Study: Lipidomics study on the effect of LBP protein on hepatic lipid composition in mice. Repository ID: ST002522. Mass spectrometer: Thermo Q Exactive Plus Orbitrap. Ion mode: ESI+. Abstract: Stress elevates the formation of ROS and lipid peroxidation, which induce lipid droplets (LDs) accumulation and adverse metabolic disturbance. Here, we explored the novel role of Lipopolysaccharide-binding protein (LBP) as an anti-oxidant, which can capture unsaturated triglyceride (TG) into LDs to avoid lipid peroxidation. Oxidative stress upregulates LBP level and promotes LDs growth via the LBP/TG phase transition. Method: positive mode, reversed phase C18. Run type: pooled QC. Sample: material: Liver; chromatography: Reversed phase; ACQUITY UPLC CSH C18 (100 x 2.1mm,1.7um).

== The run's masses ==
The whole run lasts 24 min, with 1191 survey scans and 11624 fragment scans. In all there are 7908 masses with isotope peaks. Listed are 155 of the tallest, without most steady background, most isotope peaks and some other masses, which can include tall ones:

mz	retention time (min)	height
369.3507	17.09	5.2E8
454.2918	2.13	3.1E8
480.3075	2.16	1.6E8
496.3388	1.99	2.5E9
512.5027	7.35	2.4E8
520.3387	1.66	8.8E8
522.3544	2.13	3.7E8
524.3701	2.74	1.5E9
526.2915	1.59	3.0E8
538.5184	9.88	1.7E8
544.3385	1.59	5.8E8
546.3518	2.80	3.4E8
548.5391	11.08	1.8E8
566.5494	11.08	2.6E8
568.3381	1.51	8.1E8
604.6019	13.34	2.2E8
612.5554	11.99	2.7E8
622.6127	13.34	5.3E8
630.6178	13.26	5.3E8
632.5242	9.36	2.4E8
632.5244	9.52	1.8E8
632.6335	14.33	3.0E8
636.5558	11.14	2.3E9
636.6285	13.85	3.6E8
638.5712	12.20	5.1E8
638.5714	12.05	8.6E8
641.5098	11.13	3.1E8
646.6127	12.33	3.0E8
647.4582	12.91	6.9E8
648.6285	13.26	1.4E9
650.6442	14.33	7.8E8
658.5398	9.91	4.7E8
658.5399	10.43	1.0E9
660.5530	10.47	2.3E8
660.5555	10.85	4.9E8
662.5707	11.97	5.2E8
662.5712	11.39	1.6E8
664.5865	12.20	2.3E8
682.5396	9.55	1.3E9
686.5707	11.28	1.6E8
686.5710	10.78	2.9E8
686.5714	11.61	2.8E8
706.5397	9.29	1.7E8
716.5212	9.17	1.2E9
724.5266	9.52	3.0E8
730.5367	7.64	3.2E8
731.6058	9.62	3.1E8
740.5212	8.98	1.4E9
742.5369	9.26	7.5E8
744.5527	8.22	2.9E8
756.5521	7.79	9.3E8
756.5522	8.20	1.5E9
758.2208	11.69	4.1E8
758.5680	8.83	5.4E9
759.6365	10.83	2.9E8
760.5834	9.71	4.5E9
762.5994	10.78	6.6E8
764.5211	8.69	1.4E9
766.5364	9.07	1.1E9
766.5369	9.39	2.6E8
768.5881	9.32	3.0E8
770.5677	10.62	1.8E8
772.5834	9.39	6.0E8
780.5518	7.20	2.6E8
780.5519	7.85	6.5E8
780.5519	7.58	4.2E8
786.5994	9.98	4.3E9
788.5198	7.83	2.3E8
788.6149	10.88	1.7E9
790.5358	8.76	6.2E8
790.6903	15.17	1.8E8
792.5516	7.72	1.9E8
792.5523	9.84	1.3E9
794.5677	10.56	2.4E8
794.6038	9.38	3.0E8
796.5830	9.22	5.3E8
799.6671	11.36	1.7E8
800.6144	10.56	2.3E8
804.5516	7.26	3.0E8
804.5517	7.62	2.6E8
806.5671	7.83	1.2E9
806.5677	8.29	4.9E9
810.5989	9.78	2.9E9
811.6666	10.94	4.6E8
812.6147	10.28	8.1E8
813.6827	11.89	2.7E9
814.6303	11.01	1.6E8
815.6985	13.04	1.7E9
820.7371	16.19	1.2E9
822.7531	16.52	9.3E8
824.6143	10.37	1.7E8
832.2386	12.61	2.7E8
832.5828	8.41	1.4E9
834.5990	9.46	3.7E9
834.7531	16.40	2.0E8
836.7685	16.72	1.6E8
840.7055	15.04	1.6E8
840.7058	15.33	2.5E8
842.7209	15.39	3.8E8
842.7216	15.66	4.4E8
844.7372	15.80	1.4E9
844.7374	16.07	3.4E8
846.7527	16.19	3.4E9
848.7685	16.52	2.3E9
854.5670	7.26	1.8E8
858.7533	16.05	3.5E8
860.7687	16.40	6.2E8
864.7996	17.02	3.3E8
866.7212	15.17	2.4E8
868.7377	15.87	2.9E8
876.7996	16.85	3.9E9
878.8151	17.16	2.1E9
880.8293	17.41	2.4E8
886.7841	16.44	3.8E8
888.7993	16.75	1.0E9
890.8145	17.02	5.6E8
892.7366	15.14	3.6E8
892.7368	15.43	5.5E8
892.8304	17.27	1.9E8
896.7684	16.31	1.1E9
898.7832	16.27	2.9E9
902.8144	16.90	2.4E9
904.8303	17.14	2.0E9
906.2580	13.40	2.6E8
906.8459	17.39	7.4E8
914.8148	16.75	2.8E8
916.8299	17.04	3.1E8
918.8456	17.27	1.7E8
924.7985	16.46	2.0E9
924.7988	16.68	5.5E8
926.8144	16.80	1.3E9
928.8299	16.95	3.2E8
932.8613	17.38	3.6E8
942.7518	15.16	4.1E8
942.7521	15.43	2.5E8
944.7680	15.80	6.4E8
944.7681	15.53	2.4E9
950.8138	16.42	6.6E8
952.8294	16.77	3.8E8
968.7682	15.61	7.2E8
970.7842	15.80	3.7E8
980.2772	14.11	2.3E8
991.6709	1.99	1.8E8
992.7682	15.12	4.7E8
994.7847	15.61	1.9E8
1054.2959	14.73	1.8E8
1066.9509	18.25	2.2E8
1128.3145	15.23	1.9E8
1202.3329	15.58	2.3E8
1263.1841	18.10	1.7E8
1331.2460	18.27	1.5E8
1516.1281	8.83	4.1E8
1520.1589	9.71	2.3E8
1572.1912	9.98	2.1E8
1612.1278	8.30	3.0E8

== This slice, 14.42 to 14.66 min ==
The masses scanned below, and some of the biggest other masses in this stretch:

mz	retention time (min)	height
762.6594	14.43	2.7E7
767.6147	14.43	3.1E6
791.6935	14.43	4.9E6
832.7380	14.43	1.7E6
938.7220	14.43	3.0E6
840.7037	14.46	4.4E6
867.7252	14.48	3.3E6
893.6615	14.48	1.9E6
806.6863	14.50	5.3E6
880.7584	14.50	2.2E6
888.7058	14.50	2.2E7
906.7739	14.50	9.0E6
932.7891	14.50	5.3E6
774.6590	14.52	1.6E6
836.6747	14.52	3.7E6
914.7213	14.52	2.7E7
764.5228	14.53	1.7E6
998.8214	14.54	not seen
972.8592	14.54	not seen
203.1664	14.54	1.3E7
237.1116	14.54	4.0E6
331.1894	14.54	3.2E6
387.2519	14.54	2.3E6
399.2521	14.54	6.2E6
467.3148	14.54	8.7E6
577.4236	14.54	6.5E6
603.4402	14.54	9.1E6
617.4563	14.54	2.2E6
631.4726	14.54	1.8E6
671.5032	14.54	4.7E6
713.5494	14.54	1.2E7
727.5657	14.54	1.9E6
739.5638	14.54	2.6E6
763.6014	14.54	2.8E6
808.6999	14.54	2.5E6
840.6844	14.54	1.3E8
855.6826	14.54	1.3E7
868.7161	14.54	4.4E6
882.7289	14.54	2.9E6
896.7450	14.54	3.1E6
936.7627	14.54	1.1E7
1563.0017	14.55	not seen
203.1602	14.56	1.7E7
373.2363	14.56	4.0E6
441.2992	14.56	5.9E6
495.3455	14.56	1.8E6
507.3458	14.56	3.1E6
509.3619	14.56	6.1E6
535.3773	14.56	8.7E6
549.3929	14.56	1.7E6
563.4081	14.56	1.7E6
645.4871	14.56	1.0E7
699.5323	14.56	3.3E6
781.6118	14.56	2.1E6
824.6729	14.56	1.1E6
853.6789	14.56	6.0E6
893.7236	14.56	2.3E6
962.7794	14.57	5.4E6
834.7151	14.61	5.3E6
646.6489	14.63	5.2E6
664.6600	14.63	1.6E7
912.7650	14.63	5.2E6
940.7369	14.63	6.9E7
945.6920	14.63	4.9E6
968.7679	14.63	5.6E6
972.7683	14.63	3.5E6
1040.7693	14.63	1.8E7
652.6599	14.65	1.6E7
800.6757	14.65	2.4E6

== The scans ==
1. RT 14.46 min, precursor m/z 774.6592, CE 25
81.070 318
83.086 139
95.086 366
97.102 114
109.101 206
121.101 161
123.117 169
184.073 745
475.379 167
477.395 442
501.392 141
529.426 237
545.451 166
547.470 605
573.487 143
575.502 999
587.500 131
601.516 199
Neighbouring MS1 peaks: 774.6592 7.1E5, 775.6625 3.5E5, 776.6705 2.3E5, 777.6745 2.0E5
triacylglycerol; TG 45:4; C48H84O6; [M+NH4]+. Only the total of carbons and double bonds is known.
Annotated peaks: 573.487 C37H65O4+; 529.426 C34H57O4+; 477.395 C30H53O4+; 475.379 C30H51O4+; 123.117 C9H15+; 121.101 C9H13+; 109.101 C8H13+; 97.102 C7H13+; 95.086 C7H11+; 83.086 C6H11+; 81.070 C6H9+

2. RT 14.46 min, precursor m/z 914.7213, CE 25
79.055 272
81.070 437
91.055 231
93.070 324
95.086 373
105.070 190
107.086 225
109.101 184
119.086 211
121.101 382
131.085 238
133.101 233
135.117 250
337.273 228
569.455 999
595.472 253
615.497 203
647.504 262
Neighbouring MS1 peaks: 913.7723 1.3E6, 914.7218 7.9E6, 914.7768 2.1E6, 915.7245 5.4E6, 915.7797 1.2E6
[M+NH4]+ of TG 56:11, C59H92O6 (rule-based lipid annotation).
Annotated peaks: 647.504 C43H67O4+; 615.497 C39H67O5+; 595.472 C39H63O4+; 569.455 C37H61O4+; 337.273 C21H37O3+; 135.117 C10H15+; 133.101 C10H13+; 131.085 C10H11+; 121.101 C9H13+; 119.086 C9H11+; 109.101 C8H13+; 107.086 C8H11+; 105.070 C8H9+; 95.086 C7H11+; 93.070 C7H9+; 91.055 C7H7+; 81.070 C6H9+; 79.055 C6H7+

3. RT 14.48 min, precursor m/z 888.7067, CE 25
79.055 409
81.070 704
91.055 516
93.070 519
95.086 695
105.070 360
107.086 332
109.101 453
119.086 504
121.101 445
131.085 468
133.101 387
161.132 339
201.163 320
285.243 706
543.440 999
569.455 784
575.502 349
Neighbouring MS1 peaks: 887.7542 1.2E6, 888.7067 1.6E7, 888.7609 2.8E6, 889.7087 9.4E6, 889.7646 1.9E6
[M+NH4]+ of TG 54:10, C57H90O6 (rule-based lipid annotation).
Annotated peaks: 569.455 C37H61O4+; 543.440 C35H59O4+; 285.243 C17H33O3+; 201.163 C15H21+; 161.132 C12H17+; 133.101 C10H13+; 131.085 C10H11+; 121.101 C9H13+; 119.086 C9H11+; 109.101 C8H13+; 107.086 C8H11+; 105.070 C8H9+; 95.086 C7H11+; 93.070 C7H9+; 91.055 C7H7+; 81.070 C6H9+; 79.055 C6H7+

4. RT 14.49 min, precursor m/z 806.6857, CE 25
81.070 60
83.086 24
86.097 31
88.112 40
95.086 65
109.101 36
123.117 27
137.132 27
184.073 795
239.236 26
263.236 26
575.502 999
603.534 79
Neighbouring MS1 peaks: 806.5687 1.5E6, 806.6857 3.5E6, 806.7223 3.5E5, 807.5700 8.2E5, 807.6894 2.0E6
Fragments with one fitting formula: 95.086 C7H11+, 81.070 C6H9+.

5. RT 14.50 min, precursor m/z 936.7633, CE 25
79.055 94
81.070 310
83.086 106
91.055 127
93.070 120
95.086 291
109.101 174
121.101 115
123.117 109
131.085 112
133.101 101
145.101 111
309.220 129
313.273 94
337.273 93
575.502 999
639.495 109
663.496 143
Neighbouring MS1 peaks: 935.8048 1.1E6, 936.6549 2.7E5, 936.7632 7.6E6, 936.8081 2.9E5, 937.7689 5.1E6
Ion formula probably C59H102NO7+. Confidence 0.59.
Annotated peaks: 337.273 C21H37O3+; 313.273 C19H37O3+; 145.101 C11H13+; 133.101 C10H13+; 131.085 C10H11+; 123.117 C9H15+; 121.101 C9H13+; 109.101 C8H13+; 95.086 C7H11+; 93.070 C7H9+; 91.055 C7H7+; 83.086 C6H11+; 81.070 C6H9+; 79.055 C6H7+

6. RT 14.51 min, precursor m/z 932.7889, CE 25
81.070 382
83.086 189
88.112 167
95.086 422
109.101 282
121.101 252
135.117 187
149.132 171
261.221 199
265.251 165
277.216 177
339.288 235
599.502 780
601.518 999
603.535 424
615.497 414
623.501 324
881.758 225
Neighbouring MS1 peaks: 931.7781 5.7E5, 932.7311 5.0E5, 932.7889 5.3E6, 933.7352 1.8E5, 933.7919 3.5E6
Ion C57H106NO8+, likely [M+NH4]+ of C57H102O8; structure open. Confidence 0.93.
Annotated peaks: 615.497 C39H67O5+; 603.535 C39H71O4+; 601.518 C39H69O4+; 599.502 C39H67O4+; 277.216 C18H29O2+; 261.221 C18H29O+; 149.132 C11H17+; 135.117 C10H15+; 121.101 C9H13+; 109.101 C8H13+; 95.086 C7H11+; 83.086 C6H11+; 81.070 C6H9+

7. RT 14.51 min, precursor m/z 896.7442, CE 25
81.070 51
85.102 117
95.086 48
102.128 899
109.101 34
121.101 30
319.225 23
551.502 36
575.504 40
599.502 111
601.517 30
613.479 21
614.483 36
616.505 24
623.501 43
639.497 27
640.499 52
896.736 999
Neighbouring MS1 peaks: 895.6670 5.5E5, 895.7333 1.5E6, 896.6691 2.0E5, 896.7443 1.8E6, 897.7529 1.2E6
Fragments with one fitting formula: 102.128 C6H16N+, 95.086 C7H11+, 85.102 C6H13+, 81.070 C6H9+.

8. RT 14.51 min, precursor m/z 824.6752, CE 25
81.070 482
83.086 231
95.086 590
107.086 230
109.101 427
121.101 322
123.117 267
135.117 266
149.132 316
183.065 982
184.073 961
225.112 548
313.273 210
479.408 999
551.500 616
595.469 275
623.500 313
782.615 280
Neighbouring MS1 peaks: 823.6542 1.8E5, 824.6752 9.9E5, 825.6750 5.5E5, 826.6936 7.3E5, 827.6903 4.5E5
Fragments with one fitting formula: 149.132 C11H17+, 135.117 C10H15+, 123.117 C9H15+, 121.101 C9H13+, 109.101 C8H13+, 107.086 C8H11+, 95.086 C7H11+, 83.086 C6H11+, 81.070 C6H9+.

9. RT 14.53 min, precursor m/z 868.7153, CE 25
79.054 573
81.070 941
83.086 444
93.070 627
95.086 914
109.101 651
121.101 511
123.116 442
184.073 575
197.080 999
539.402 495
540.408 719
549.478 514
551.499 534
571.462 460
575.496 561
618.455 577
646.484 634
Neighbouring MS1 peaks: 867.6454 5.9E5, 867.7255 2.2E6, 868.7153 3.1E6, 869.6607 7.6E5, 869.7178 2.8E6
The ion is best explained as C51H99NO7P+.
Annotated peaks: 646.484 C35H69NO7P+; 123.116 C9H15+; 121.101 C9H13+; 109.101 C8H13+; 95.086 C7H11+; 93.070 C7H9+; 83.086 C6H11+; 81.070 C6H9+; 79.054 C6H7+

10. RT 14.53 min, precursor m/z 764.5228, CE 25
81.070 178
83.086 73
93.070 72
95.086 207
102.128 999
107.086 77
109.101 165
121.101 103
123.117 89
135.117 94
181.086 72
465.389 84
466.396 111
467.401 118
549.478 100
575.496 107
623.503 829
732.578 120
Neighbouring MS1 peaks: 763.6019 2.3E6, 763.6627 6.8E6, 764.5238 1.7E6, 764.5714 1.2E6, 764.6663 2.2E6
Ion C43H75NO8P+, likely [M+H]+ of C43H74NO8P; structure open. Confidence 0.79. The spectrum may be mixed.
Annotated peaks: 181.086 C10H13O3+; 135.117 C10H15+; 123.117 C9H15+; 121.101 C9H13+; 109.101 C8H13+; 107.086 C8H11+; 102.128 C6H16N+; 95.086 C7H11+; 93.070 C7H9+; 83.086 C6H11+; 81.070 C6H9+

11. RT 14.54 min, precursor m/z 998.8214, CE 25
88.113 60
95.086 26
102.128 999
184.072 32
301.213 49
Fragments with one fitting formula: 102.128 C6H16N+, 88.113 C5H14N+.

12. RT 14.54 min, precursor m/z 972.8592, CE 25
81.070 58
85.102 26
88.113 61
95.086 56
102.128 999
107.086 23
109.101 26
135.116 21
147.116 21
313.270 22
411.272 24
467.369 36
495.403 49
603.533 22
Fragments with one fitting formula: 102.128 C6H16N+, 95.086 C7H11+, 88.113 C5H14N+, 81.070 C6H9+.

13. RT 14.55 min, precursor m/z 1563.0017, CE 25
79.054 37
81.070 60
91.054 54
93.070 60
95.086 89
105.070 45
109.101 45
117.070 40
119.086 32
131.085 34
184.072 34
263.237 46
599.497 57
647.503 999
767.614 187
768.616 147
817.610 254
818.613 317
Ion formula probably C89H146NO17P2+. Much of the strong signal is not assigned to this ion.

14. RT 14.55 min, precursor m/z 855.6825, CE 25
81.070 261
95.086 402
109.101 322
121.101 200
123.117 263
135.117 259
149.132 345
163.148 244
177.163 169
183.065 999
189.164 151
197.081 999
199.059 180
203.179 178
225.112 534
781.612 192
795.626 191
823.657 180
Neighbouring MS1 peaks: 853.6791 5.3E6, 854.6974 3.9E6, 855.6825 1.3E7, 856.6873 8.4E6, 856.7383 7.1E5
Ion formula probably C50H96O8P+. Another ion of the same compound would help confirm this. Confidence 0.67.
Annotated peaks: 823.657 C49H92O7P+ (loss of CH4O); 795.626 C47H88O7P+ (loss of C3H8O); 781.612 C46H86O7P+ (loss of C4H10O); 203.179 C15H23+; 197.081 C10H13O4+; 189.164 C14H21+; 183.065 C9H11O4+; 177.163 C13H21+; 163.148 C12H19+; 149.132 C11H17+; 135.117 C10H15+; 123.117 C9H15+; 121.101 C9H13+; 109.101 C8H13+; 95.086 C7H11+; 81.070 C6H9+

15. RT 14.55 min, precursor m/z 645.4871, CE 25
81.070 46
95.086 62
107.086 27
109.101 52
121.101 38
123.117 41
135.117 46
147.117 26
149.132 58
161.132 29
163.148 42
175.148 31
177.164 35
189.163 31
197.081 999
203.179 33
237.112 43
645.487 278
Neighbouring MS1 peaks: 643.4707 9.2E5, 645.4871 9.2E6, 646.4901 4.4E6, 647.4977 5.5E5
Tentative formulas, best first: C43H65O4+, score 0.86. The first would be C43H64O4 as [M+H]+. Under C43H65O4+: assigned ions: 237.112 C13H17O4+, 197.081 C10H13O4+, 163.148 C12H19+, 149.132 C11H17+, 135.117 C10H15+, 123.117 C9H15+, 109.101 C8H13+, 95.086 C7H11+, 81.070 C6H9+.

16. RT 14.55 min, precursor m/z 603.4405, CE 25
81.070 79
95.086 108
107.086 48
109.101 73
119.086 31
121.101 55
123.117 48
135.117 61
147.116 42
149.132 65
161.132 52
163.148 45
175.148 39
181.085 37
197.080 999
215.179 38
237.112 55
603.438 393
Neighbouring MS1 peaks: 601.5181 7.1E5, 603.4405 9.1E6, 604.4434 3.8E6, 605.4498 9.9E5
Ion formula probably C40H59O4+. Confidence 0.59.
Annotated peaks: 603.438 precursor; 237.112 C13H17O4+; 197.080 C10H13O4+; 163.148 C12H19+; 161.132 C12H17+; 149.132 C11H17+; 147.116 C11H15+; 135.117 C10H15+; 123.117 C9H15+; 121.101 C9H13+; 109.101 C8H13+; 107.086 C8H11+; 95.086 C7H11+; 81.070 C6H9+

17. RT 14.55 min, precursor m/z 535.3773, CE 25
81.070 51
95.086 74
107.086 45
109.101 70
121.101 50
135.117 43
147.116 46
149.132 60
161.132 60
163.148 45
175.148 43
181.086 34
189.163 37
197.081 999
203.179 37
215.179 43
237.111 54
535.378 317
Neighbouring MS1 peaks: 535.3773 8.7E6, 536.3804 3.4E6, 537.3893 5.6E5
Ion formula probably C35H51O4+. Confidence 0.69.
Annotated peaks: 535.378 precursor; 197.081 C10H13O4+; 175.148 C13H19+; 163.148 C12H19+; 161.132 C12H17+; 149.132 C11H17+; 147.116 C11H15+; 135.117 C10H15+; 121.101 C9H13+; 109.101 C8H13+; 107.086 C8H11+; 95.086 C7H11+; 81.070 C6H9+

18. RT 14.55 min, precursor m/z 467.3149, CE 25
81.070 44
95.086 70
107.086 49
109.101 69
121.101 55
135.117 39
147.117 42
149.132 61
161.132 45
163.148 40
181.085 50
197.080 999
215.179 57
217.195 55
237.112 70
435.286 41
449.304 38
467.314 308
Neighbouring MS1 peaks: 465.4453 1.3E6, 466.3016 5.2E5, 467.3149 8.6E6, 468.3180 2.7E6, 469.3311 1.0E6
Ion formula probably C30H43O4+. Confidence 0.74.
Annotated peaks: 467.314 precursor; 237.112 C13H17O4+; 217.195 C16H25+; 197.080 C10H13O4+; 161.132 C12H17+; 149.132 C11H17+; 147.117 C11H15+; 121.101 C9H13+; 109.101 C8H13+; 107.086 C8H11+; 95.086 C7H11+; 81.070 C6H9+

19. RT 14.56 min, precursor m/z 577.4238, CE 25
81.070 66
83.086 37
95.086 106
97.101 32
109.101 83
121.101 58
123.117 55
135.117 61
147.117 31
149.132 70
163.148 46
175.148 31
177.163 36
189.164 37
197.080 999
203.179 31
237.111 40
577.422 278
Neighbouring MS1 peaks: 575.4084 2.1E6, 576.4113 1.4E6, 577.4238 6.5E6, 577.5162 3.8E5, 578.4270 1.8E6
Composition C38H57O4+; not identified further. Confidence 0.96.
Annotated peaks: 577.422 precursor; 197.080 C10H13O4+; 163.148 C12H19+; 149.132 C11H17+; 135.117 C10H15+; 123.117 C9H15+; 121.101 C9H13+; 109.101 C8H13+; 95.086 C7H11+; 81.070 C6H9+

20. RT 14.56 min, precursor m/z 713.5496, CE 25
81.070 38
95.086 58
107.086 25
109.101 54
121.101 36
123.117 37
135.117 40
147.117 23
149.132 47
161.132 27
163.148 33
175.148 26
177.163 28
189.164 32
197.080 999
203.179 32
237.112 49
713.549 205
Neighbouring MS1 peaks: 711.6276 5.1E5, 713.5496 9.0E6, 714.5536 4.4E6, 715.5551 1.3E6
Ion formula probably C48H73O4+. Confidence 0.55.
Annotated peaks: 713.549 precursor; 237.112 C13H17O4+; 197.080 C10H13O4+; 149.132 C11H17+; 135.117 C10H15+; 109.101 C8H13+; 95.086 C7H11+

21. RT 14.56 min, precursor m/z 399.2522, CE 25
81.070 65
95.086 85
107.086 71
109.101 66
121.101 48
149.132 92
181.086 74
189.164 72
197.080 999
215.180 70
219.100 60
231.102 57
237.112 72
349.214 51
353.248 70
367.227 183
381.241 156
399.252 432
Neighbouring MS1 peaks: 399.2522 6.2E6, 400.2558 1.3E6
Composition C25H35O4+; not identified further. Confidence 0.98.
Annotated peaks: 399.252 precursor; 367.227 C24H31O3+ (loss of CH4O); 353.248 C24H33O2+ (loss of CH2O2); 231.102 C14H15O3+; 215.180 C16H23+; 197.080 C10H13O4+; 189.164 C14H21+; 181.086 C10H13O3+; 149.132 C11H17+; 121.101 C9H13+; 109.101 C8H13+; 107.086 C8H11+; 95.086 C7H11+; 81.070 C6H9+

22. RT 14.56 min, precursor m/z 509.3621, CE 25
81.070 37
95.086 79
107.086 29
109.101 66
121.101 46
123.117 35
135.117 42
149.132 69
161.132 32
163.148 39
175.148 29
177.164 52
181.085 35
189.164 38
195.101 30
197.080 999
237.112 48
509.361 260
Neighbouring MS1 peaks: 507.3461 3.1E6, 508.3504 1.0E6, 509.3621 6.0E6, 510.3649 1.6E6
Ion formula probably C33H49O4+. Confidence 0.59.
Annotated peaks: 509.361 precursor; 237.112 C13H17O4+; 197.080 C10H13O4+; 177.164 C13H21+; 149.132 C11H17+; 135.117 C10H15+; 121.101 C9H13+; 109.101 C8H13+; 95.086 C7H11+

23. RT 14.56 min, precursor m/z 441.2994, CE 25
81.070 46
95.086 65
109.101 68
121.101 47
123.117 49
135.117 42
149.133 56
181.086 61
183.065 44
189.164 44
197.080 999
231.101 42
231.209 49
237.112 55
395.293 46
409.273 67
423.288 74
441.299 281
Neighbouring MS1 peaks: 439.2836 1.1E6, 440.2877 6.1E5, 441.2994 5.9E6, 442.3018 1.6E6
Ion formula probably C28H41O4+. Confidence 0.89.
Annotated peaks: 441.299 precursor; 237.112 C13H17O4+; 197.080 C10H13O4+; 189.164 C14H21+; 183.065 C9H11O4+; 181.086 C10H13O3+; 149.133 C11H17+; 135.117 C10H15+; 123.117 C9H15+; 121.101 C9H13+; 109.101 C8H13+; 95.086 C7H11+; 81.070 C6H9+

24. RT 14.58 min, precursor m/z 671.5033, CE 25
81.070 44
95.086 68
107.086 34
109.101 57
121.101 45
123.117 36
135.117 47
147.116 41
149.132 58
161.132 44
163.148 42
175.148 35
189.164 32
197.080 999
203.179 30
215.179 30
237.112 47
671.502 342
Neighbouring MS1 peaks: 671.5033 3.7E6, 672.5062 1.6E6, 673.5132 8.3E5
Tentative formulas, best first: C45H67O4+, score 0.61; C33H71N2O11+, score 0.09. The first would be C45H66O4 as [M+H]+. Under C45H67O4+: peaks explained: 237.112 C13H17O4+, 197.080 C10H13O4+, 163.148 C12H19+, 161.132 C12H17+, 149.132 C11H17+, 147.116 C11H15+, 135.117 C10H15+, 121.101 C9H13+, 109.101 C8H13+, 95.086 C7H11+, 81.070 C6H9+.

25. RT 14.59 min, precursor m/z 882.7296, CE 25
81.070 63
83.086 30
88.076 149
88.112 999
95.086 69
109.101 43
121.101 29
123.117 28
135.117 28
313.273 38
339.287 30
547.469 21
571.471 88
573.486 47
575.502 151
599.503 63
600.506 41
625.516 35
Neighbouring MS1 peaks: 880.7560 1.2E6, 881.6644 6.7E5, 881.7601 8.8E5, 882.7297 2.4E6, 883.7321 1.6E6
Fragments with one fitting formula: 95.086 C7H11+, 88.112 C5H14N+, 88.076 C4H10NO+, 81.070 C6H9+.

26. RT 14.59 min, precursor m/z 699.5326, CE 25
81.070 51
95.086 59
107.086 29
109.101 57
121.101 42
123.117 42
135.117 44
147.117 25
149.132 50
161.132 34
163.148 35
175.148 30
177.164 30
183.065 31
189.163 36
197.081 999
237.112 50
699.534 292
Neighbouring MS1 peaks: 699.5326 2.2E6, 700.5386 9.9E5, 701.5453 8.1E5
Tentative formulas, best first: C47H71O4+, score 0.67. The first would be C47H70O4 as [M+H]+. Under C47H71O4+: assigned product ions: 237.112 C13H17O4+, 197.081 C10H13O4+, 149.132 C11H17+, 135.117 C10H15+, 123.117 C9H15+, 121.101 C9H13+, 109.101 C8H13+, 95.086 C7H11+, 81.070 C6H9+.

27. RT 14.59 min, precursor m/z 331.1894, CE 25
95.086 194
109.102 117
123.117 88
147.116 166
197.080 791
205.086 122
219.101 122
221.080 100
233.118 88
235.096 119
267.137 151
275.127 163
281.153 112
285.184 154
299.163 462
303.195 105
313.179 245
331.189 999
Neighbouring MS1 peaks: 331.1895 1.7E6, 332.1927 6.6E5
Neutral losses: H2O to 313.179, CO to 303.195. Fragments with one fitting formula: 123.117 C9H15+, 109.102 C8H13+, 95.086 C7H11+.

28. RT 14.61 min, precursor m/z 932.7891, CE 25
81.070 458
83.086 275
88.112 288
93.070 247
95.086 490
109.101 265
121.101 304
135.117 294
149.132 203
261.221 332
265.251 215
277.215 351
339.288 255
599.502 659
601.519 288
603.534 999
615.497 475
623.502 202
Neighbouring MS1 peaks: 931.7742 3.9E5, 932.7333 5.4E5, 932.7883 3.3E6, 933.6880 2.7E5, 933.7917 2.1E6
Composition C57H106NO8+; not identified further. Confidence 0.97. Class: Glycerolipids.
Annotated peaks: 615.497 C39H67O5+; 603.534 C39H71O4+; 601.519 C39H69O4+; 599.502 C39H67O4+; 261.221 C18H29O+; 149.132 C11H17+; 135.117 C10H15+; 121.101 C9H13+; 109.101 C8H13+; 95.086 C7H11+; 93.070 C7H9+; 83.086 C6H11+; 81.070 C6H9+

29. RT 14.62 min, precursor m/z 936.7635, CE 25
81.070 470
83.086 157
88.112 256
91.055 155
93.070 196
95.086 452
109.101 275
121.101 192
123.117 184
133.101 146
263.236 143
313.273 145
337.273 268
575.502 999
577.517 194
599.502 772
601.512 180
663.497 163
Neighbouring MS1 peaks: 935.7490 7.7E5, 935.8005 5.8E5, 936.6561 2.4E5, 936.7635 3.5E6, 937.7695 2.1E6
Formula only (level 4): ion C59H102NO7+; adduct uncertain.
Annotated peaks: 663.497 C43H67O5+; 599.502 C39H67O4+; 575.502 C37H67O4+; 263.236 C18H31O+; 133.101 C10H13+; 123.117 C9H15+; 121.101 C9H13+; 109.101 C8H13+; 95.086 C7H11+; 93.070 C7H9+; 91.055 C7H7+; 88.112 C5H14N+; 83.086 C6H11+; 81.070 C6H9+

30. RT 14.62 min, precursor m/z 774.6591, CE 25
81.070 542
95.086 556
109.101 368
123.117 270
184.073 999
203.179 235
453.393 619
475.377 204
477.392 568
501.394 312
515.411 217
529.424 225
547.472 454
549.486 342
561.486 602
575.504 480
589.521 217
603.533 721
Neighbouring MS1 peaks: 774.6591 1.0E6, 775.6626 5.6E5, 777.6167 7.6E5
Lipid: TG 45:4 (C48H84O6, [M+NH4]+).
Annotated peaks: 603.533 C39H71O4+; 589.521 C38H69O4+; 575.504 C37H67O4+; 547.472 C35H63O4+; 529.424 C34H57O4+; 515.411 C33H55O4+; 501.394 C32H53O4+; 453.393 C28H53O4+; 203.179 C15H23+; 123.117 C9H15+; 109.101 C8H13+; 95.086 C7H11+; 81.070 C6H9+

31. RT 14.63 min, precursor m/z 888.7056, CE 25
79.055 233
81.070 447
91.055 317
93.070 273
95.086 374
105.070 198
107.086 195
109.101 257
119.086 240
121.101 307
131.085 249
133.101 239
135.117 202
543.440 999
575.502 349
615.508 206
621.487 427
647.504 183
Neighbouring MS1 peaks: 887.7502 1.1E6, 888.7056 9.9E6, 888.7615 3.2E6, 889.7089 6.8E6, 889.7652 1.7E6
Ion C57H94NO6+, likely [M+NH4]+ of C57H90O6; structure open. Confidence 0.98. Class: Glycerolipids.
Annotated peaks: 647.504 C43H67O4+; 621.487 C41H65O4+; 575.502 C37H67O4+; 543.440 C35H59O4+; 135.117 C10H15+; 133.101 C10H13+; 131.085 C10H11+; 121.101 C9H13+; 119.086 C9H11+; 109.101 C8H13+; 107.086 C8H11+; 105.070 C8H9+; 95.086 C7H11+; 93.070 C7H9+; 91.055 C7H7+; 81.070 C6H9+; 79.055 C6H7+

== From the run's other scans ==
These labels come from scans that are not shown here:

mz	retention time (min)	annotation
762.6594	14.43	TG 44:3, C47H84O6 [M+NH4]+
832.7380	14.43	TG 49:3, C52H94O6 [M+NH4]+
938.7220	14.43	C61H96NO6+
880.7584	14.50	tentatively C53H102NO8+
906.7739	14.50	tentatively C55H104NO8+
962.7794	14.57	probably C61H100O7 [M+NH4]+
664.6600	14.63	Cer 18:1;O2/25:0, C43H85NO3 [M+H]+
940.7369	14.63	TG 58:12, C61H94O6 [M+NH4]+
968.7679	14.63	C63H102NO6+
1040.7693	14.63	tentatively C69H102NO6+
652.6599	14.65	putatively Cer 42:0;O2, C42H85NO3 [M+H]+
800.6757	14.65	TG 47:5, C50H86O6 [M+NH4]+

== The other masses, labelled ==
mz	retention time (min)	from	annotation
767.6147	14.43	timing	probably [M+Na]+ of the molecule that gives 762.6594 (TG 44:3)
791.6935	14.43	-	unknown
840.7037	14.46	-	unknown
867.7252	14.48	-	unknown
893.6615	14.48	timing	probably [M+Na]+ of the molecule that gives 888.7058 (TG 54:10)
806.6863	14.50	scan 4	unknown
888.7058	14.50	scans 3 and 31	TG 54:10, C57H90O6 [M+NH4]+
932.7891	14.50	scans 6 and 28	probably C57H102O8 [M+NH4]+
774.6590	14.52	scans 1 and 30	TG 45:4, C48H84O6 [M+NH4]+
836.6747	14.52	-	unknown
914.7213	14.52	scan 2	TG 56:11, C59H92O6 [M+NH4]+
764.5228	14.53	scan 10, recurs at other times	probably C43H74NO8P [M+H]+ (the spectrum may be mixed) (perhaps background, or a peak's tail)
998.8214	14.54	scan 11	unknown
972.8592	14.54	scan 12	unknown
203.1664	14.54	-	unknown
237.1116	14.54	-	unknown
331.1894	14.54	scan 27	unknown
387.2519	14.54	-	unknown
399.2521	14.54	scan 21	C25H35O4+
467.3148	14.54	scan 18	tentatively C30H43O4+
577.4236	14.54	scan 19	C38H57O4+
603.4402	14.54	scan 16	tentatively C40H59O4+
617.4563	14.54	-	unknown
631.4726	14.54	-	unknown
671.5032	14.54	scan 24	unknown
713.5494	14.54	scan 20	tentatively C48H73O4+
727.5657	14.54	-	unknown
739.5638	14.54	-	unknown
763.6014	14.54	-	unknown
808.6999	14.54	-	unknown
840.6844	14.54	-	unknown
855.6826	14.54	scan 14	tentatively C50H96O8P+
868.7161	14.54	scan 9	C51H99NO7P+
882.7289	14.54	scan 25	unknown
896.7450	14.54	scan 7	unknown
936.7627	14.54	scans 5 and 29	tentatively C59H102NO7+
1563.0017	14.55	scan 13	tentatively C89H146NO17P2+ (the spectrum may be mixed) (not in the survey scan, so doubtful)
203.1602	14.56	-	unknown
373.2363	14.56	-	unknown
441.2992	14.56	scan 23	tentatively C28H41O4+
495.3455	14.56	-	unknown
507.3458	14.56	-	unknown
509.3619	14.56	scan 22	tentatively C33H49O4+
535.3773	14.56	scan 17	tentatively C35H51O4+
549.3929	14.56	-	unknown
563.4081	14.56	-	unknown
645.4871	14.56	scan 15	unknown
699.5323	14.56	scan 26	unknown
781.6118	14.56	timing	probably an in-source fragment of the molecule that gives 855.6826 (tentatively C50H96O8P+)
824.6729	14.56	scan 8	unknown
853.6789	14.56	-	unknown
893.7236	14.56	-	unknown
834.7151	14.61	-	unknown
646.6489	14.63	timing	probably [M+H-H2O]+ of the molecule that gives 664.6600 (Cer 18:1;O2/25:0)
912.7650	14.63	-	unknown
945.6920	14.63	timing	probably [M+Na]+ of the molecule that gives 940.7369 (TG 58:12)
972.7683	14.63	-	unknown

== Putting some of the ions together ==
- At 14.43 min, 2 masses probably come from one molecule, TG 44:3 (C47H84O6): 762.6594 [M+NH4]+ and 767.6147 [M+Na]+.
- At 14.50 min, 2 masses probably come from one molecule, TG 54:10 (C57H90O6): 888.7058 [M+NH4]+ and 893.6615 [M+Na]+.
- At 14.63 min, 2 masses probably come from one molecule, TG 58:12 (C61H94O6): 940.7369 [M+NH4]+ and 945.6920 [M+Na]+.
- At 14.63 min, 2 masses probably come from one molecule, Cer 18:1;O2/25:0 (C43H85NO3): 664.6600 [M+H]+ and 646.6489 [M+H-H2O]+.